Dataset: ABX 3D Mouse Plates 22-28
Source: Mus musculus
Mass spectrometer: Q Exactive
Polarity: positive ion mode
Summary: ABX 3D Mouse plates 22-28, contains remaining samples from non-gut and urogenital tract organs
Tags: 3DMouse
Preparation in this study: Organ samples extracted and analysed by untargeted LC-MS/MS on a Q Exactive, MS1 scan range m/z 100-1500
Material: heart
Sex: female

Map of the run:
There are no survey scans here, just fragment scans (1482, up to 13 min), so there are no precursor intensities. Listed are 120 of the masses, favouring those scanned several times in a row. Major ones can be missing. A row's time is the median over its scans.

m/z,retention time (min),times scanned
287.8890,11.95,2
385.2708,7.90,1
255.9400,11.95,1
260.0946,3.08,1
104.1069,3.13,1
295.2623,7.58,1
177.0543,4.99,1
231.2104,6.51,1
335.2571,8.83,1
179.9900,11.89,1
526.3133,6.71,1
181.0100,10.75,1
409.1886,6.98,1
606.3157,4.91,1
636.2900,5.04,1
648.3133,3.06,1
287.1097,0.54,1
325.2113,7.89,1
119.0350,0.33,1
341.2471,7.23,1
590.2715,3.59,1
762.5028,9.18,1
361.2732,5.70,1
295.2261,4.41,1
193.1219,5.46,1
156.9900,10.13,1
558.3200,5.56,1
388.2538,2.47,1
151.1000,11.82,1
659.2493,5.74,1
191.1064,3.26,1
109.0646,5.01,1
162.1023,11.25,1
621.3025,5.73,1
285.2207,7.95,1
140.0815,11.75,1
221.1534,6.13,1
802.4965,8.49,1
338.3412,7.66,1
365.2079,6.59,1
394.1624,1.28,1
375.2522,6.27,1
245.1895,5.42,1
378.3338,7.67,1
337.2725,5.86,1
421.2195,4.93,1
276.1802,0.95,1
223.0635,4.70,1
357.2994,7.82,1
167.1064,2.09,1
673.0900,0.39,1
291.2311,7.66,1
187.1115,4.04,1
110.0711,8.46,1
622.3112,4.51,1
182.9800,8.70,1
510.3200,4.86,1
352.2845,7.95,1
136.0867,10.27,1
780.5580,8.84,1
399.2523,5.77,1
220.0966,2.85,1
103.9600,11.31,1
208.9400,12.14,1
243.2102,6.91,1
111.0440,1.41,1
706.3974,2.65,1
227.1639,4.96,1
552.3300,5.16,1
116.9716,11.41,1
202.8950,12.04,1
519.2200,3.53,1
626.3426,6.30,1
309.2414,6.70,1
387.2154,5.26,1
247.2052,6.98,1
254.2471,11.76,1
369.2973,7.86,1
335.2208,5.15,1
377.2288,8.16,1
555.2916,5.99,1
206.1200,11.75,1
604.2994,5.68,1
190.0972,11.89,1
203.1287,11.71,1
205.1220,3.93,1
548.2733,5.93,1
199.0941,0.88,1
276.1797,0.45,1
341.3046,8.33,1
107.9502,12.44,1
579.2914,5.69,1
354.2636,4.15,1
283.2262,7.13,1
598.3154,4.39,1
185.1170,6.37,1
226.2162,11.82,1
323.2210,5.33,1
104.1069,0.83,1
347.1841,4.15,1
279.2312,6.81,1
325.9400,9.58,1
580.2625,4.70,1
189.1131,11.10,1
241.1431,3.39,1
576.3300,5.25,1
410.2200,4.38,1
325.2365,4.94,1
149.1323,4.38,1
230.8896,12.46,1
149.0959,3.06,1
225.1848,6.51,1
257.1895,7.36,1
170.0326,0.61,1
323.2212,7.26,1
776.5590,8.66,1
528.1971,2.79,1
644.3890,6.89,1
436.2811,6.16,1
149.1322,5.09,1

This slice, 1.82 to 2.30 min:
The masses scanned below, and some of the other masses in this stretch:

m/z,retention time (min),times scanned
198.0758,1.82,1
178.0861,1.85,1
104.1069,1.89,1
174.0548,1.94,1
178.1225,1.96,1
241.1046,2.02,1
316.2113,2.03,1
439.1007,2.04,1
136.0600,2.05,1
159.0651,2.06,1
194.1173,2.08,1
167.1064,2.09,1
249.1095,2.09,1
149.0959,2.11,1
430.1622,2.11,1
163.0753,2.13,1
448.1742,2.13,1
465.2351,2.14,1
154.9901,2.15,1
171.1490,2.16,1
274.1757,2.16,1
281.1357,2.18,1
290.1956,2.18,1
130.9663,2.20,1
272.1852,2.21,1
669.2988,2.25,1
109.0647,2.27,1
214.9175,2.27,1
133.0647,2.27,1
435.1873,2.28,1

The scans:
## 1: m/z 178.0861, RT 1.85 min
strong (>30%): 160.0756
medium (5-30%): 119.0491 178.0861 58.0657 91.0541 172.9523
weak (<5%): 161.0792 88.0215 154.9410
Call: [M+H]+ of C10H11NO2, probably 5-Hydroxytryptophol, OCCc1c[nH]c2ccc(O)cc12.
Chance of each structure for C10H11NO2 [M+H]+:
5-Hydroxytryptophol, OCCc1c[nH]c2ccc(O)cc12 (74%)
something else (26%)
Fragment ions:
58.0657 C3H8N+ (C7H4O2 lost)
91.0541 C7H7+ (C3H5NO2 lost)
119.0491 C8H7O+ (C2H5NO lost)
160.0756 C10H10NO+ (H2O lost)
178.0861 C10H12NO2+ (precursor)

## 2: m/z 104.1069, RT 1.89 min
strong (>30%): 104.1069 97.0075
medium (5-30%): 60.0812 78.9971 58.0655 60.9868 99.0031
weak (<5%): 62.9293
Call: The ion is C5H14NO+.

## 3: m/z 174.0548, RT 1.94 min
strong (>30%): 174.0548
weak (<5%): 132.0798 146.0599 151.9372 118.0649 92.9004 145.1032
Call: Tentative composition C10H8NO2+.

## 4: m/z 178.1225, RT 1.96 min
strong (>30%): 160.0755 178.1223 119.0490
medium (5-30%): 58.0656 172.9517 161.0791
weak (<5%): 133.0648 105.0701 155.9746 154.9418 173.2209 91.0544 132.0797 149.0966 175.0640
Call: The ion is C11H16NO+. This scan alone may not settle the call.

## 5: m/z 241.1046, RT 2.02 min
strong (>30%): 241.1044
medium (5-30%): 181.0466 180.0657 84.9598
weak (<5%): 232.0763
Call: Tentative composition C10H18NaO5+. This scan alone may not settle the call.
Fragment ions:
181.0466 C7H10NaO4+ (C3H8O lost)
241.1044 C10H18NaO5+ (precursor)

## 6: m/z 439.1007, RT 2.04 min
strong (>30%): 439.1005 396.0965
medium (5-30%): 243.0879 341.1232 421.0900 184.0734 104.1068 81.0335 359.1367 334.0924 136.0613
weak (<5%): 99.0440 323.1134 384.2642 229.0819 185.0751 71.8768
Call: C17H20N4O8P+; most likely C17H19N4O8P as [M+H]+. No structure assigned. Class: Pteridines and derivatives.
Chance of each structure:
Cc1cc2nc3c(O)nc(=O)nc-3n(CC(O)C(O)C3COP(=O)(O)O3)c2cc1C as [M+H]+ (16%)
flavin mononucleotide, Cc1cc2nc3c(O)nc(=O)nc-3n(CC(O)C(O)C(O)COP(=O)(O)O)c2cc1C as [M+H-H2O]+ (4%)
something else (80%)
Fragment ions:
81.0335 C5H5O+
99.0440 C5H7O2+
104.1068 C5H14NO+
229.0819 C9H13N2O5+
243.0879 C12H11N4O2+ (C5H9O6P lost)
341.1232 C17H17N4O4+ (H3PO4 lost)
396.0965 C16H19N3O7P+ (HNCO lost)
421.0900 C17H18N4O7P+ (H2O lost)
439.1005 C17H20N4O8P+ (precursor)

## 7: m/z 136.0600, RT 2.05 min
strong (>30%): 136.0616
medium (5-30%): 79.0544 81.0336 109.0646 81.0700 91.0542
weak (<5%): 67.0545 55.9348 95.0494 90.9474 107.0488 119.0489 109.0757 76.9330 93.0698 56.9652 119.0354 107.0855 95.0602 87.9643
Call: By mass alone: 119.0354 C5H3N4+, 67.0545 C5H7+.

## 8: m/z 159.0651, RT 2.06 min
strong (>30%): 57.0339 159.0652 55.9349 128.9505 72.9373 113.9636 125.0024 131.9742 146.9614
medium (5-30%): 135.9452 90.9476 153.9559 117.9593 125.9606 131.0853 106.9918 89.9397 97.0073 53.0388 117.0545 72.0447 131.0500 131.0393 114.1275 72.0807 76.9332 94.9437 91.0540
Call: Tentative composition C7H11O4+. Much of the strong signal is not assigned to this ion.

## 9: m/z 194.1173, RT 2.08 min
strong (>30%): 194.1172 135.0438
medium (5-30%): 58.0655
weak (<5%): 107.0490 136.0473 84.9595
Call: Tentatively (4-carboxyphenyl)methyl-trimethylazanium, C[N+](C)(C)Cc1ccc(C(=O)O)cc1 (C11H16NO2, [M]+).
Chance of each structure for C11H16NO2 [M]+:
(4-carboxyphenyl)methyl-trimethylazanium, C[N+](C)(C)Cc1ccc(C(=O)O)cc1 (58%)
(3-carboxyphenyl)methyl-trimethylazanium, C[N+](C)(C)Cc1cccc(C(=O)O)c1 (6%)
something else (36%)
Fragment ions:
58.0655 C3H8N+ (C8H8O2 lost)
107.0490 C7H7O+ (C4H9NO lost)
135.0438 C8H7O2+ (C3H9N lost)
194.1172 C11H16NO2+ (precursor)

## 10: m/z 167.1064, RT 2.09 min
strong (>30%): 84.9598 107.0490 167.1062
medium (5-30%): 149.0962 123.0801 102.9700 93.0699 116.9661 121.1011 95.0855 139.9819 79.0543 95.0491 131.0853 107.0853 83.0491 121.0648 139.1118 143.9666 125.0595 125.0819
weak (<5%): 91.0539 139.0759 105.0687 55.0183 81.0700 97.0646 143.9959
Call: The ion is C10H15O2+.

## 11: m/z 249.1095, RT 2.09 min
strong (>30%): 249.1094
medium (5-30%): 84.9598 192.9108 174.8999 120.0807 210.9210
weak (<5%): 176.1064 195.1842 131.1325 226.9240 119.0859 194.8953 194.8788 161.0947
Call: Likely inorganic or metal-containing ion.

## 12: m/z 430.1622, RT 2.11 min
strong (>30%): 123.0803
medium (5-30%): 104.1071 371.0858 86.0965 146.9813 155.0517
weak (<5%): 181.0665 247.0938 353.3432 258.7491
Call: By mass alone: 123.0803 C8H11O+, 104.1071 C5H14NO+, 86.0965 C5H12N+. Commonly read as 104.1071 (choline), though other structures fit.

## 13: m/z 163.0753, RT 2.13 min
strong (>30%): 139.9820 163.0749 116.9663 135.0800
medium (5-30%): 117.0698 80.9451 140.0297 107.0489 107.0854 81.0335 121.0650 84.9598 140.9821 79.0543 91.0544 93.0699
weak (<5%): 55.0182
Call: Tentative composition C10H11O2+. This scan alone may not settle the call.

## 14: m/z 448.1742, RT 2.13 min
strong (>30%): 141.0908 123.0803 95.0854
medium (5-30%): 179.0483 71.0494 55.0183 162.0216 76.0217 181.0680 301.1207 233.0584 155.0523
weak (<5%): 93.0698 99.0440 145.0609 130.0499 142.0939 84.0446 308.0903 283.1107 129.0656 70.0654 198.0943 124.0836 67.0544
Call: Tentative composition C18H30N3O8S+.
Fragment ions:
55.0183 C3H3O+
71.0494 C4H7O+
76.0217 C2H6NS+
93.0698 C7H9+
95.0854 C7H11+
99.0440 C5H7O2+
123.0803 C8H11O+
141.0908 C8H13O2+
145.0609 C5H9N2O3+
155.0523 C8H11OS+
162.0216 C5H8NO3S+
181.0680 C10H13OS+
233.0584 C8H13N2O4S+
301.1207 C13H21N2O4S+ (C5H9NO4 lost)

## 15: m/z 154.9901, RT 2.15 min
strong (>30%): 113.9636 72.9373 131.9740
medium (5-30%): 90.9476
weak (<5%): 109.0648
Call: Likely inorganic or metal-containing ion.

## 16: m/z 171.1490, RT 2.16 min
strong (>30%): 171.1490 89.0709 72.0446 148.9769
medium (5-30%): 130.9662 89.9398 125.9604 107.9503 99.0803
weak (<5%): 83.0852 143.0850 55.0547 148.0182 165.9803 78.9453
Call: Tentatively 3-Cyclohexyl-1,1-dimethylurea, CN(C)C(=O)NC1CCCCC1 (C9H18N2O, [M+H]+).
Chance of each structure for C9H18N2O [M+H]+:
3-Cyclohexyl-1,1-dimethylurea, CN(C)C(=O)NC1CCCCC1 (59%)
something else (41%)
Fragment ions:
72.0446 C3H6NO+ (C6H13N lost)
83.0852 C6H11+ (C3H8N2O lost)
89.0709 C3H9N2O+ (C6H10 lost)
99.0803 C6H11O+ (C3H8N2 lost)
171.1490 C9H19N2O+ (precursor)

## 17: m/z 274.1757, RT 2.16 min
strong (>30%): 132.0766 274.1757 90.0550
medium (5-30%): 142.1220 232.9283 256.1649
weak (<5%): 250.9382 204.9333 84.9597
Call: Ranked ion formulas (unconfirmed): C12H24N3O4+ 0.90. The first would be C12H23N3O4 as [M+H]+. Assuming C12H24N3O4+: peaks explained: 256.1649 C12H22N3O3+, 142.1220 C8H16NO+, 132.0766 C4H10N3O2+, 90.0550 C3H8NO2+.

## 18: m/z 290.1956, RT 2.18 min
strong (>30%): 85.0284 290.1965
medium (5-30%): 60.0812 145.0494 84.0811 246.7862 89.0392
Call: Lipid: CAR 7:0;O (C14H27NO5, [M+H]+).
Fragment ions:
60.0812 C3H10N+
84.0811 C5H10N+
85.0284 C4H5O2+
89.0392 C7H5+
145.0494 C6H9O4+ (C8H19NO lost)
290.1965 C14H28NO5+ (precursor)

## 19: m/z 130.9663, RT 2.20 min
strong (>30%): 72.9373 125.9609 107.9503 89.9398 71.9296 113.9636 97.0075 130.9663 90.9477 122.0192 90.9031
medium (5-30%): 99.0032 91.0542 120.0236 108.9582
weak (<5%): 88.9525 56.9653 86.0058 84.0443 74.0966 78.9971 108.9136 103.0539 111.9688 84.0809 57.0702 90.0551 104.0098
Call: Reads as iron adduct ion (FeC2H5NO2+).

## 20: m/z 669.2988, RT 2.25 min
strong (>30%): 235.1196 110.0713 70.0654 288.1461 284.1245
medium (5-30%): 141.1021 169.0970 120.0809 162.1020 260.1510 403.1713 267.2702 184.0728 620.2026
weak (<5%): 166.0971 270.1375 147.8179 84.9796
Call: Tentative composition C31H41N8O9+.
Fragment ions:
70.0654 C4H8N+
110.0713 C5H8N3+
120.0809 C8H10N+
141.1021 C7H13N2O+
162.1020 C9H12N3+
166.0971 C8H12N3O+
169.0970 C8H13N2O2+
235.1196 C11H15N4O2+
260.1510 C13H18N5O+
288.1461 C14H18N5O2+

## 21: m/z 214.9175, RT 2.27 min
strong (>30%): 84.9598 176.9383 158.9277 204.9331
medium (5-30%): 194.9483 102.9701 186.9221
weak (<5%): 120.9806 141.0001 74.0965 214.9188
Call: Likely inorganic or metal-containing ion.

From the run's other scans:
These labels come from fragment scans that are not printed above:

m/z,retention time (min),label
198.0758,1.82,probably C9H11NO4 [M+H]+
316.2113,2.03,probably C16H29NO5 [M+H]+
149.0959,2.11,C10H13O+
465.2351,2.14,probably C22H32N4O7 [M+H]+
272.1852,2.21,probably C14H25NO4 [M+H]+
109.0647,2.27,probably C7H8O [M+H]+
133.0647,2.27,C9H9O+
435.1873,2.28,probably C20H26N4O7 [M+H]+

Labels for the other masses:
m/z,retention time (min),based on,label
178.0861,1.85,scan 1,"likely 5-Hydroxytryptophol, C10H11NO2 [M+H]+"
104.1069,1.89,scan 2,probably C5H14NO+
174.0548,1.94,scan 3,tentatively C10H8NO2+
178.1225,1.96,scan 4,probably C11H16NO+
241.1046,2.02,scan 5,tentatively C10H18NaO5+
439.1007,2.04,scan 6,probably C17H19N4O8P [M+H]+
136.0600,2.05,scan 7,not assigned
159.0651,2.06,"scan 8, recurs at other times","tentatively C7H11O4+ (the spectrum may be mixed) (perhaps background, or a peak's tail)"
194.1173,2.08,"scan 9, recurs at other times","tentatively (4-carboxyphenyl)methyl-trimethylazanium, C11H16NO2 [M]+, usually a lab contaminant (perhaps background, or a peak's tail)"
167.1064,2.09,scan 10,probably C10H15O2+
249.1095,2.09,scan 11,probably an inorganic or metal-containing ion
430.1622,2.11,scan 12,not assigned
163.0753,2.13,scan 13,tentatively C10H11O2+
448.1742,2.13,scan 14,tentatively C18H30N3O8S+
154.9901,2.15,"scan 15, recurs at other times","probably an inorganic or metal-containing ion (perhaps background, or a peak's tail)"
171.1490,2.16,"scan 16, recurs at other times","tentatively 3-Cyclohexyl-1,1-dimethylurea, C9H18N2O [M+H]+ (perhaps background, or a peak's tail)"
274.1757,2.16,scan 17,not assigned
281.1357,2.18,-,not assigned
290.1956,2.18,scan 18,"CAR 7:0;O, C14H27NO5 [M+H]+"
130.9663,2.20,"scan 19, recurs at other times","probably an iron adduct ion (perhaps background, or a peak's tail)"
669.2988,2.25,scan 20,tentatively C31H41N8O9+
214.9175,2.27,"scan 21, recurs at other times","probably an inorganic or metal-containing ion (perhaps background, or a peak's tail)"